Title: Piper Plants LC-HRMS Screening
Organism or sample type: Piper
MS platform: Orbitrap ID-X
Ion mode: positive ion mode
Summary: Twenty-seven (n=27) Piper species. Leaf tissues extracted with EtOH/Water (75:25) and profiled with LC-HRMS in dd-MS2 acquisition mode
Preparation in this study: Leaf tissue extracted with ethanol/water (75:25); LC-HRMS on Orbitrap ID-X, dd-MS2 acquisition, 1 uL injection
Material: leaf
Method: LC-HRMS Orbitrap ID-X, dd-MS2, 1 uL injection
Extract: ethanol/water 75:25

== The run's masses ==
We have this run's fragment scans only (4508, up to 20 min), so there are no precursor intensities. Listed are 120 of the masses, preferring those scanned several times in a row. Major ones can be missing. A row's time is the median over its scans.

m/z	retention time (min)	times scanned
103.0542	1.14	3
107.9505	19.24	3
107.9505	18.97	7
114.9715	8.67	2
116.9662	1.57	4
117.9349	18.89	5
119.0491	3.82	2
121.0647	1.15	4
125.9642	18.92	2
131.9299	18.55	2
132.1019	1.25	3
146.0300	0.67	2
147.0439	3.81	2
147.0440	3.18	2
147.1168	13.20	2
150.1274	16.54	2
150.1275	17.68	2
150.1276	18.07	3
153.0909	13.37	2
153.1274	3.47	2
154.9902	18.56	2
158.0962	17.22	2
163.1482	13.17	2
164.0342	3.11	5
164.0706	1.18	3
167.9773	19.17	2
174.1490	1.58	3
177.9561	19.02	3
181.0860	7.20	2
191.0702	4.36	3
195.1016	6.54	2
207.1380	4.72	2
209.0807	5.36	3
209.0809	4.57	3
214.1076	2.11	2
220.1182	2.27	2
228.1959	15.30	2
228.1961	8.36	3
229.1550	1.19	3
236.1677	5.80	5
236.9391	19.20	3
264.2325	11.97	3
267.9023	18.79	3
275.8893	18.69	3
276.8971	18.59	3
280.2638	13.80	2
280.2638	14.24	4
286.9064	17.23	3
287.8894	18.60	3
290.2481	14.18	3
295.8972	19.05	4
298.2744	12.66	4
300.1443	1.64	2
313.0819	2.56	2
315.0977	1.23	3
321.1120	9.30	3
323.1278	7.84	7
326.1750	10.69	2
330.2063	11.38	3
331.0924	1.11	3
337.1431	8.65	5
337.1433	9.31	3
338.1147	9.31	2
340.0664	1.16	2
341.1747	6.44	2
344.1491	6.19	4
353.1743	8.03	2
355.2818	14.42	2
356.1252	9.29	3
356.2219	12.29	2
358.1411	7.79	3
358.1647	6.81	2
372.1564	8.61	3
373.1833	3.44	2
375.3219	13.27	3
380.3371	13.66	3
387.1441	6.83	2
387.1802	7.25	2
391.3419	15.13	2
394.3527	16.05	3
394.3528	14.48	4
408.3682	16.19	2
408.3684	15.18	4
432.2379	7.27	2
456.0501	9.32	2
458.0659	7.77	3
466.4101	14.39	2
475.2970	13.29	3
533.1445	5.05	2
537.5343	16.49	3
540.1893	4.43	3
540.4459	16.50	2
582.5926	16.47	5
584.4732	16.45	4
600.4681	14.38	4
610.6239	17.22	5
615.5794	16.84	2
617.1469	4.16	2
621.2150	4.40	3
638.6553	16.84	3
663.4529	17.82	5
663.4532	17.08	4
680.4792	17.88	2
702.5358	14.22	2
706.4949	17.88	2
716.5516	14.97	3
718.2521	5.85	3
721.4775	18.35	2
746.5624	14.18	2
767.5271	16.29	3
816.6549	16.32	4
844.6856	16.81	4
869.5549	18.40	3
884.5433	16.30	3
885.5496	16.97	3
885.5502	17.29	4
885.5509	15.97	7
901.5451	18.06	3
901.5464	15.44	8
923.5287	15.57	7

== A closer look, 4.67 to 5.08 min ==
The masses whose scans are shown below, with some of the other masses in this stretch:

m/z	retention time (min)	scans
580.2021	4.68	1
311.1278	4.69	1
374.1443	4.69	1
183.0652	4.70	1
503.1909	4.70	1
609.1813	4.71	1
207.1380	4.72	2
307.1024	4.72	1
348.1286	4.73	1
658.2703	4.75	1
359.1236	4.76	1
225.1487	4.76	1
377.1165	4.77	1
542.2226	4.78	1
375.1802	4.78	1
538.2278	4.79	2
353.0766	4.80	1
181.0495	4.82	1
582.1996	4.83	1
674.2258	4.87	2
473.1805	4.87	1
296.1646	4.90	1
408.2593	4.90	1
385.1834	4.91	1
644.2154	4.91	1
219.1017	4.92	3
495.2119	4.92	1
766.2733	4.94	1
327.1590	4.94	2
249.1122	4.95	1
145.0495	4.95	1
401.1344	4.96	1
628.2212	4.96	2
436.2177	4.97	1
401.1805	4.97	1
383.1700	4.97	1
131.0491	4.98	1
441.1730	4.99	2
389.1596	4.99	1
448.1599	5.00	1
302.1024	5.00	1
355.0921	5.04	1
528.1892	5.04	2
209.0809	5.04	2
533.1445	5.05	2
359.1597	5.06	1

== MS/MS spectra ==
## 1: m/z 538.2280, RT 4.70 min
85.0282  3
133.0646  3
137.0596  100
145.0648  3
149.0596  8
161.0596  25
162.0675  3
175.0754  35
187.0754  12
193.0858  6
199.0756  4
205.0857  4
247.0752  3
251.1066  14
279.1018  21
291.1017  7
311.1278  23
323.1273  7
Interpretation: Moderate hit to Dehydrodiconiferyl alcohol 4-O-beta-D-glucopyranoside, c1(OC2OC(CO)C(O)C(O)C2O)ccc(C2Oc3c(OC)cc(C=CCO)cc3C2CO)cc1OC; C26H32O11 as [M+NH4]+. The formula is firmer than the structure. (Phenylpropanoids and polyketides / 2-arylbenzofuran flavonoids).
Assigned peaks:
- 85.0282 C4H5O2+
- 133.0646 C9H9O+
- 137.0596 C8H9O2+
- 149.0596 C9H9O2+
- 161.0596 C10H9O2+
- 175.0754 C11H11O2+
- 187.0754 C12H11O2+
- 193.0858 C11H13O3+
- 199.0756 C13H11O2+
- 205.0857 C12H13O3+
- 247.0752 C17H11O2+
- 251.1066 C17H15O2+
- 279.1018 C18H15O3+
- 291.1017 C19H15O3+
- 311.1278 C19H19O4+

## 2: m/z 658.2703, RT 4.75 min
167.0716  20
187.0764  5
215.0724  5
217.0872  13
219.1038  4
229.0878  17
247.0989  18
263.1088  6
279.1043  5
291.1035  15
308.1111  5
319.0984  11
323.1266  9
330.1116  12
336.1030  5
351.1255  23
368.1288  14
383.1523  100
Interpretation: Ion formula C30H44NO15+; adduct and structure open.

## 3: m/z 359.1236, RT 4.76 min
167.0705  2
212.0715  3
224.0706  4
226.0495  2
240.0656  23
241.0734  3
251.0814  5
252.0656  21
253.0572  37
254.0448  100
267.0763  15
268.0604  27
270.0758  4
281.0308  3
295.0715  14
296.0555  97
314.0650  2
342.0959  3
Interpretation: Likely formula C18H18N2O6 ([M+H]+, ion C18H19N2O6+).
Assigned peaks:
- 240.0656 C14H10NO3+
- 251.0814 C15H11N2O2+
- 252.0656 C15H10NO3+
- 253.0572 C11H11NO6+•
- 254.0448 C14H8NO4+
- 267.0763 C15H11N2O3+ (C3H8O3 lost)
- 268.0604 C15H10NO4+ (C3H9NO2 lost)
- 295.0715 C16H11N2O4+
- 296.0555 C16H10NO5+

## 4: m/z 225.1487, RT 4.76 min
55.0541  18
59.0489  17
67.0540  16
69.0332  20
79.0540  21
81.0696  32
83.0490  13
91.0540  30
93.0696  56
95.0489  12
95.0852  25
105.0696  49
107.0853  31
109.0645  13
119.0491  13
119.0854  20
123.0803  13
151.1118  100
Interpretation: Likely formula C13H20O3 ([M+H]+, ion C13H21O3+).
Assigned peaks:
- 55.0541 C4H7+
- 59.0489 C3H7O+
- 67.0540 C5H7+
- 69.0332 C4H5O+
- 79.0540 C6H7+
- 81.0696 C6H9+
- 83.0490 C5H7O+
- 91.0540 C7H7+
- 93.0696 C7H9+
- 95.0489 C6H7O+
- 95.0852 C7H11+
- 105.0696 C8H9+
- 107.0853 C8H11+
- 109.0645 C7H9O+
- 119.0491 C8H7O+
- 119.0854 C9H11+
- 123.0803 C8H11O+
- 151.1118 C10H15O+ (C3H6O2 lost)

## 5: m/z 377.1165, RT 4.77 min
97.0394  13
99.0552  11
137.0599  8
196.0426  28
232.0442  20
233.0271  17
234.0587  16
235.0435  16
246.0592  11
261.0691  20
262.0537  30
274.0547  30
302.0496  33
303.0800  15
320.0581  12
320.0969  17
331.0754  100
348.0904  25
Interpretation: Fragments with one fitting formula: 137.0599 C8H9O2+, 99.0552 C4H7N2O+, 97.0394 C4H5N2O+. Formula: undetermined. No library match.

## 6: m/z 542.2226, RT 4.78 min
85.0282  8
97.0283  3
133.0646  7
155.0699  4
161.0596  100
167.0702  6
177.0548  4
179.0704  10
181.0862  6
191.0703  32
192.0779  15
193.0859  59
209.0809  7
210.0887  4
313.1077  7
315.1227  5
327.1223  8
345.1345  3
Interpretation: Likely formula C25H32O12 ([M+NH4]+, ion C25H36NO12+).
Assigned peaks:
- 85.0282 C4H5O2+
- 133.0646 C9H9O+
- 161.0596 C10H9O2+
- 167.0702 C9H11O3+
- 177.0548 C10H9O3+
- 179.0704 C10H11O3+
- 181.0862 C10H13O3+
- 191.0703 C11H11O3+
- 192.0779 C11H12O3+•
- 193.0859 C11H13O3+
- 209.0809 C11H13O4+
- 315.1227 C18H19O5+

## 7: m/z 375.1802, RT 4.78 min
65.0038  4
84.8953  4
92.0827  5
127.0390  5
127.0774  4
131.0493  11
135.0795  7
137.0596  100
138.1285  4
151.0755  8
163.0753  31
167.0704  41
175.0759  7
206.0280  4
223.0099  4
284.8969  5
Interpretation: Ion formula C21H27O6+; adduct and structure open.
Structure candidates, most likely first:
- COc1cc(CC(CO)C(CO)Cc2cc(OC)c(O)c(OC)c2)ccc1O as [M+H-H2O]+ 0.18
- COc1cc(CC2COCC2Cc2cc(OC)c(O)c(OC)c2)ccc1O as [M+H]+ (in silico) 0.04
- something else 0.78
Assigned peaks:
- 127.0390 C6H7O3+
- 131.0493 C9H7O+
- 135.0795 C9H11O+
- 137.0596 C8H9O2+
- 151.0755 C9H11O2+
- 163.0753 C10H11O2+
- 167.0704 C9H11O3+
- 175.0759 C11H11O2+

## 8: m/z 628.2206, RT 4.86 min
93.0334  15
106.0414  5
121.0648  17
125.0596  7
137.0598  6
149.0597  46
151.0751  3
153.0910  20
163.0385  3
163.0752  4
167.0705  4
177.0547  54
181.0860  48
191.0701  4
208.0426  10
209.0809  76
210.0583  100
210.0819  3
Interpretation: Fragments with one fitting formula: 153.0910 C9H13O2+, 137.0598 C8H9O2+, 125.0596 C7H9O2+, 121.0648 C8H9O+, 93.0334 C6H5O+. Tentative formulas, best first: C32H38NO10S+, score 0.26. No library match.

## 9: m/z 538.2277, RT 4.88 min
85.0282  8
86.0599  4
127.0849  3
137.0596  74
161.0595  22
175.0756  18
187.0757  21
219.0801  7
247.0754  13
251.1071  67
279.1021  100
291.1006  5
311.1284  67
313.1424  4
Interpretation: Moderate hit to Dehydrodiconiferyl alcohol 4-O-beta-D-glucopyranoside, COc1cc(C2Oc3c(OC)cc(C=CCO)cc3C2CO)ccc1OC1OC(CO)C(O)C(O)C1O; C26H32O11 as [M+NH4]+. The formula is firmer than the structure. Compound class: 2-arylbenzofuran flavonoids.
Assigned peaks:
- 85.0282 C4H5O2+
- 137.0596 C8H9O2+
- 161.0595 C10H9O2+
- 175.0756 C11H11O2+
- 187.0757 C12H11O2+
- 219.0801 C16H11O+
- 247.0754 C17H11O2+
- 251.1071 C17H15O2+
- 279.1021 C18H15O3+
- 291.1006 C19H15O3+
- 311.1284 C19H19O4+

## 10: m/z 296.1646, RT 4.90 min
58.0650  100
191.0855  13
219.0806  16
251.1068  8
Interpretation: Likely formula C19H22NO2 ([M]+, ion C19H22NO2+). Class: Aporphines.
Structure candidates for C19H22NO2 [M]+, most likely first:
- COc1ccc2c(c1O)-c1cccc3c1C(C2)[N+](C)(C)CC3 0.14
- COc1cc2c3c(c1O)-c1ccccc1CC3[N+](C)(C)CC2 (in silico) 0.12
- Annonamine, COc1c(O)cc2c3c1-c1ccccc1CC3[N+](C)(C)CC2 0.08
- something else 0.66
Assigned peaks:
- 58.0650 C3H8N+
- 191.0855 C15H11+
- 219.0806 C16H11O+
- 251.1068 C17H15O2+ (C2H7N lost)

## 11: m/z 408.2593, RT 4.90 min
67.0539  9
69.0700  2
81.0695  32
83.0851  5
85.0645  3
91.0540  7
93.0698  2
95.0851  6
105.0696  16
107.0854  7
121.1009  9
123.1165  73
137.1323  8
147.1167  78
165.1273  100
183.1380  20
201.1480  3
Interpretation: Ion formula probably C19H38NO8+.
Assigned peaks:
- 67.0539 C5H7+
- 81.0695 C6H9+
- 83.0851 C6H11+
- 91.0540 C7H7+
- 95.0851 C7H11+
- 105.0696 C8H9+
- 107.0854 C8H11+
- 121.1009 C9H13+
- 123.1165 C9H15+
- 137.1323 C10H17+
- 147.1167 C11H15+
- 165.1273 C11H17O+
- 183.1380 C11H19O2+

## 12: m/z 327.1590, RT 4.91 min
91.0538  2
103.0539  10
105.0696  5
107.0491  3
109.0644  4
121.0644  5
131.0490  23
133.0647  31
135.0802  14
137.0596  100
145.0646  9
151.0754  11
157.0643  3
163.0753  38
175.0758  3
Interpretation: Ion formula C20H23O4+; adduct and structure open.
Assigned peaks:
- 103.0539 C8H7+
- 105.0696 C8H9+
- 121.0644 C8H9O+
- 131.0490 C9H7O+
- 133.0647 C9H9O+
- 135.0802 C9H11O+
- 137.0596 C8H9O2+
- 145.0646 C10H9O+
- 151.0754 C9H11O2+
- 163.0753 C10H11O2+

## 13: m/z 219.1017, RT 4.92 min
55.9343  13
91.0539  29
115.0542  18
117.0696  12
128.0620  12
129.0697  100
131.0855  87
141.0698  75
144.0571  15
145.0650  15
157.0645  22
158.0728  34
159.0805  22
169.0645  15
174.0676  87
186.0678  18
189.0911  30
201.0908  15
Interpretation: Ion formula C13H15O3+; adduct and structure open.
Assigned peaks:
- 91.0539 C7H7+
- 115.0542 C9H7+
- 117.0696 C9H9+
- 128.0620 C10H8+•
- 129.0697 C10H9+ (C3H6O3 lost)
- 131.0855 C10H11+ (C3H4O3 lost)
- 141.0698 C11H9+ (C2H6O3 lost)
- 144.0571 C10H8O+•
- 145.0650 C10H9O+ (C3H6O2 lost)
- 157.0645 C11H9O+ (C2H6O2 lost)
- 158.0728 C11H10O+•
- 159.0805 C11H11O+ (C2H4O2 lost)
- 169.0645 C12H9O+
- 174.0676 C11H10O2+•
- 186.0678 C12H10O2+•
- 189.0911 C12H13O2+ (CH2O lost)
- 201.0908 C13H13O2+ (H2O lost)

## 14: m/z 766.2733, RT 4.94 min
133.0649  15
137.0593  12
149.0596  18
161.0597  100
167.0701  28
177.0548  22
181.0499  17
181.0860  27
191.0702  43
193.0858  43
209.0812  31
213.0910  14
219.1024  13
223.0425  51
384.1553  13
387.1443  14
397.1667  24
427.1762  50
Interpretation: Formula: undetermined. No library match.

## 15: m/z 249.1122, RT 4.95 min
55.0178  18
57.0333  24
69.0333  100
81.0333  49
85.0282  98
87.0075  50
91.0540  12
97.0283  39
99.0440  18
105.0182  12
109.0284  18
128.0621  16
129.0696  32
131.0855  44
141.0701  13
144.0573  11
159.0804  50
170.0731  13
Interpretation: Ion formula C14H17O4+; adduct and structure open.
Assigned peaks:
- 55.0178 C3H3O+
- 57.0333 C3H5O+
- 69.0333 C4H5O+
- 81.0333 C5H5O+
- 85.0282 C4H5O2+
- 87.0075 C3H3O3+
- 91.0540 C7H7+
- 97.0283 C5H5O2+
- 99.0440 C5H7O2+
- 105.0182 C3H5O4+
- 109.0284 C6H5O2+
- 128.0621 C10H8+•
- 129.0696 C10H9+
- 131.0855 C10H11+
- 141.0701 C11H9+
- 144.0573 C10H8O+•
- 159.0804 C11H11O+ (C3H6O3 lost)
- 170.0731 C12H10O+•

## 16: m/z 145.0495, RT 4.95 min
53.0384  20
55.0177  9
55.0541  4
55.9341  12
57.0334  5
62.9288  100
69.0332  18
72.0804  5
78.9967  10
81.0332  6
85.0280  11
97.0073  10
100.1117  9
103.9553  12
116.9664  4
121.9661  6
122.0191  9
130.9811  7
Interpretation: Ion formula C6H9O4+; adduct and structure open. Much of the strong signal is not assigned to this ion.

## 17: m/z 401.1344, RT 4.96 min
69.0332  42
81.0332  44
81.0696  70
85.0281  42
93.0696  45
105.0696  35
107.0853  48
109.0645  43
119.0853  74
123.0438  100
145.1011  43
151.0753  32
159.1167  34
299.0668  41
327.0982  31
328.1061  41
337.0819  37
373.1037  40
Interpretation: Neutral losses: C2H4 to 373.1037. Tentative formulas, best first: C20H21N2O7+, score 0.79. The first would be C20H20N2O7 as [M+H]+. If C20H21N2O7+: fragment formulas: 373.1037 C18H17N2O7+, 337.0819 C18H13N2O5+, 327.0982 C17H15N2O5+, 299.0668 C15H11N2O5+, 159.1167 C12H15+, 151.0753 C9H11O2+, 145.1011 C11H13+, 123.0438 C7H7O2+, 119.0853 C9H11+, 109.0645 C7H9O+, 107.0853 C8H11+, 105.0696 C8H9+, 93.0696 C7H9+, 85.0281 C4H5O2+, 81.0696 C6H9+, 81.0332 C5H5O+, 69.0332 C4H5O+. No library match.

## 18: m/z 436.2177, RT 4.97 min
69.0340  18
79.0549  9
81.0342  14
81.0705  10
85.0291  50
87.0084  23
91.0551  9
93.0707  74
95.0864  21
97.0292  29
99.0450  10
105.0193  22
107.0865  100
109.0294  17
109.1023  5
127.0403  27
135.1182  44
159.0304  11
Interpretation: Ion formula C19H34NO10+; adduct and structure open. This ion alone may not settle the call.

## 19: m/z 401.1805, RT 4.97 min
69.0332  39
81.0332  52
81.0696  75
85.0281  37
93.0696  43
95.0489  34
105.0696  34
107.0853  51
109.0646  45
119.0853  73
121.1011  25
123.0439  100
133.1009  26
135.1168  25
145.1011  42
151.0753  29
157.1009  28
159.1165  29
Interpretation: Likely formula C19H28O9 ([M+H]+, ion C19H29O9+).
Assigned peaks:
- 69.0332 C4H5O+
- 81.0332 C5H5O+
- 81.0696 C6H9+
- 85.0281 C4H5O2+
- 93.0696 C7H9+
- 95.0489 C6H7O+
- 105.0696 C8H9+
- 107.0853 C8H11+
- 109.0646 C7H9O+
- 119.0853 C9H11+
- 121.1011 C9H13+
- 123.0439 C7H7O2+
- 133.1009 C10H13+
- 135.1168 C10H15+
- 145.1011 C11H13+
- 151.0753 C9H11O2+
- 157.1009 C12H13+
- 159.1165 C12H15+

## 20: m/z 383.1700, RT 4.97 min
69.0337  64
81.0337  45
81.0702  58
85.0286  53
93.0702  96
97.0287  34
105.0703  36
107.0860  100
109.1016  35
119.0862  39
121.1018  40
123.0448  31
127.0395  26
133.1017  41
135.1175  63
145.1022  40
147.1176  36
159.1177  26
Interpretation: Comes out with scan 19, and together they fit one molecule, C19H28O9, as [M+H]+ there and [M+H-H2O]+ here. The ion is then C19H27O8+.
Assigned peaks:
- 69.0337 C4H5O+
- 81.0337 C5H5O+
- 81.0702 C6H9+
- 85.0286 C4H5O2+
- 93.0702 C7H9+
- 97.0287 C5H5O2+
- 105.0703 C8H9+
- 107.0860 C8H11+
- 109.1016 C8H13+
- 119.0862 C9H11+
- 121.1018 C9H13+
- 123.0448 C7H7O2+
- 127.0395 C6H7O3+
- 133.1017 C10H13+
- 135.1175 C10H15+
- 147.1176 C11H15+

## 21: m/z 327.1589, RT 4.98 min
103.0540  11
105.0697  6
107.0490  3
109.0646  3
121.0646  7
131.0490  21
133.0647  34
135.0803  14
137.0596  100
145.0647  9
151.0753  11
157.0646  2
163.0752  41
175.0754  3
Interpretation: Ion formula C20H23O4+; adduct and structure open.
Assigned peaks:
- 103.0540 C8H7+
- 105.0697 C8H9+
- 121.0646 C8H9O+
- 131.0490 C9H7O+
- 133.0647 C9H9O+
- 135.0803 C9H11O+
- 137.0596 C8H9O2+
- 145.0647 C10H9O+
- 151.0753 C9H11O2+
- 163.0752 C10H11O2+

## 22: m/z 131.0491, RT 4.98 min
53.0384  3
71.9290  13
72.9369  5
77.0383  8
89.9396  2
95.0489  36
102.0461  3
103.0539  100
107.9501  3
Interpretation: Ion formula C9H7O+; adduct and structure open.
Assigned peaks:
- 77.0383 C6H5+ (C3H2O lost)
- 103.0539 C8H7+ (CO lost)

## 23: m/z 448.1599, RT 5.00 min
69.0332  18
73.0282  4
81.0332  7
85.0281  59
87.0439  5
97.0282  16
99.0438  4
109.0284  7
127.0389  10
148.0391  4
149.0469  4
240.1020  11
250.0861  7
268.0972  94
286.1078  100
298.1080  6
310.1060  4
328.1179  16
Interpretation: Ion formula probably C22H26NO9+.
Assigned peaks:
- 69.0332 C4H5O+
- 81.0332 C5H5O+
- 85.0281 C4H5O2+
- 87.0439 C4H7O2+
- 97.0282 C5H5O2+
- 99.0438 C5H7O2+
- 109.0284 C6H5O2+
- 127.0389 C6H7O3+
- 148.0391 C8H6NO2+
- 240.1020 C15H14NO2+
- 250.0861 C16H12NO2+
- 268.0972 C16H14NO3+
- 286.1078 C16H16NO4+
- 298.1080 C17H16NO4+
- 328.1179 C18H18NO5+

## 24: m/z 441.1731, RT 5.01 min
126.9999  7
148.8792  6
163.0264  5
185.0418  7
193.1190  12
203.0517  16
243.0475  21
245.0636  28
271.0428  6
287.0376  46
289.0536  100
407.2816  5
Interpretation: Likely formula C19H30O10 ([M+Na]+, ion C19H30NaO10+).
Assigned peaks:
- 126.9999 C3H4NaO4+
- 185.0418 C6H10NaO5+
- 193.1190 C10H18NaO2+
- 203.0517 C6H12NaO6+
- 243.0475 C8H12NaO7+
- 245.0636 C8H14NaO7+
- 271.0428 C9H12NaO8+
- 287.0376 C9H12NaO9+
- 289.0536 C9H14NaO9+

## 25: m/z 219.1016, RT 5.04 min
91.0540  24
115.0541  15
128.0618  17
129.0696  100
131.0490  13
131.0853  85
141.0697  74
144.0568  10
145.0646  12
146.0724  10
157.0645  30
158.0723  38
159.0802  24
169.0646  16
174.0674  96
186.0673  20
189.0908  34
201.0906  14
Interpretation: Ion formula C13H15O3+; adduct and structure open.
Assigned peaks:
- 91.0540 C7H7+
- 115.0541 C9H7+
- 128.0618 C10H8+•
- 129.0696 C10H9+ (C3H6O3 lost)
- 131.0490 C9H7O+ (C4H8O2 lost)
- 131.0853 C10H11+ (C3H4O3 lost)
- 141.0697 C11H9+ (C2H6O3 lost)
- 144.0568 C10H8O+•
- 145.0646 C10H9O+ (C3H6O2 lost)
- 157.0645 C11H9O+ (C2H6O2 lost)
- 158.0723 C11H10O+•
- 159.0802 C11H11O+ (C2H4O2 lost)
- 169.0646 C12H9O+
- 174.0674 C11H10O2+•
- 186.0673 C12H10O2+•
- 189.0908 C12H13O2+ (CH2O lost)
- 201.0906 C13H13O2+ (H2O lost)

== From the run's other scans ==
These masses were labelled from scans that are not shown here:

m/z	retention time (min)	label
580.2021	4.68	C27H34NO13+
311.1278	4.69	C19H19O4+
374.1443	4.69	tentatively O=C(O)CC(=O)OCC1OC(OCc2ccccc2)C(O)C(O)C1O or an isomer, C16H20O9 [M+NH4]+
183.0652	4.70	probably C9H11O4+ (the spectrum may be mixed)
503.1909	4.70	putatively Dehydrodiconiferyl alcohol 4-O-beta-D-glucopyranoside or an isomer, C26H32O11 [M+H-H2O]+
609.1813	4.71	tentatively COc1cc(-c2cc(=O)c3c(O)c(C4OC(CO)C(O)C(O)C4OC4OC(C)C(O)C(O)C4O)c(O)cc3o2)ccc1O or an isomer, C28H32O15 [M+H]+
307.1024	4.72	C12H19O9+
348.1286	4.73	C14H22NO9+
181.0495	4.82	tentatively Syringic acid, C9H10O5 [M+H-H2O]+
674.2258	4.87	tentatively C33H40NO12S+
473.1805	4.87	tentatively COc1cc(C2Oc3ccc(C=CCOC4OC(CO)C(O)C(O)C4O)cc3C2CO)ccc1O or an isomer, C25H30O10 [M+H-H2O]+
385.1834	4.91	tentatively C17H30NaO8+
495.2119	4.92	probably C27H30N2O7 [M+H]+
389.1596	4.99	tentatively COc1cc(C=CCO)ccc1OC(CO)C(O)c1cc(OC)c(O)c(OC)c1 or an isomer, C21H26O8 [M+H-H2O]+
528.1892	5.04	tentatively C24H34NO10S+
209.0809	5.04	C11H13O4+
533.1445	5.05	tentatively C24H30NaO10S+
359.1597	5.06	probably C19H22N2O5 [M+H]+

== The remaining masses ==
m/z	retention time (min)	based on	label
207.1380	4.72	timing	probably [M+H-H2O]+ of the molecule that gives 225.1487 (C13H20O3)
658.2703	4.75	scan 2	probably C30H44NO15+
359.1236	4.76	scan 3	probably C18H18N2O6 [M+H]+
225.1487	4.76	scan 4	probably C13H20O3 [M+H]+
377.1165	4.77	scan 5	unknown
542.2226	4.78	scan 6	probably C25H32O12 [M+NH4]+
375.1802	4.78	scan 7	C21H27O6+
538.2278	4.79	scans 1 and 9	tentatively Dehydrodiconiferyl alcohol 4-O-beta-D-glucopyranoside or an isomer, C26H32O11 [M+NH4]+
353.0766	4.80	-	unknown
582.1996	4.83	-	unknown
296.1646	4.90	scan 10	probably C19H22NO2 [M]+
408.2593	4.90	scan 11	tentatively C19H38NO8+
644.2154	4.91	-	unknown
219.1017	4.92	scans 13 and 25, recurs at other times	C13H15O3+ (perhaps background, or a peak's tail)
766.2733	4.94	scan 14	unknown
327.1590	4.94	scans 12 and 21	C20H23O4+
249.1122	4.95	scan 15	C14H17O4+
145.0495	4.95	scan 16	probably C6H9O4+ (the spectrum may be mixed)
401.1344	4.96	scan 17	unknown
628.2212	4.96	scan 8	unknown
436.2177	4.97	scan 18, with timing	probably [M+NH4]+ of the molecule that gives 441.1730 (C19H30O10)
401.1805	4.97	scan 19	probably C19H28O9 [M+H]+
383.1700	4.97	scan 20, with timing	probably [M+H-H2O]+ of the molecule that gives 401.1805 (C19H28O9)
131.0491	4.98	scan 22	C9H7O+
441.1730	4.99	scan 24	probably C19H30O10 [M+Na]+
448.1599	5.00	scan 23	tentatively C22H26NO9+
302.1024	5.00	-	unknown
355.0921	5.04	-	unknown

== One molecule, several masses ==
- At 4.76 min, 2 masses probably come from one molecule, C13H20O3: 225.1487 [M+H]+ and 207.1380 [M+H-H2O]+.
- At 4.97 min, 2 masses probably come from one molecule, C19H28O9: 401.1805 [M+H]+ and 383.1700 [M+H-H2O]+.
- At 4.99 min, 2 masses probably come from one molecule, C19H30O10: 441.1730 [M+Na]+ and 436.2177 [M+NH4]+.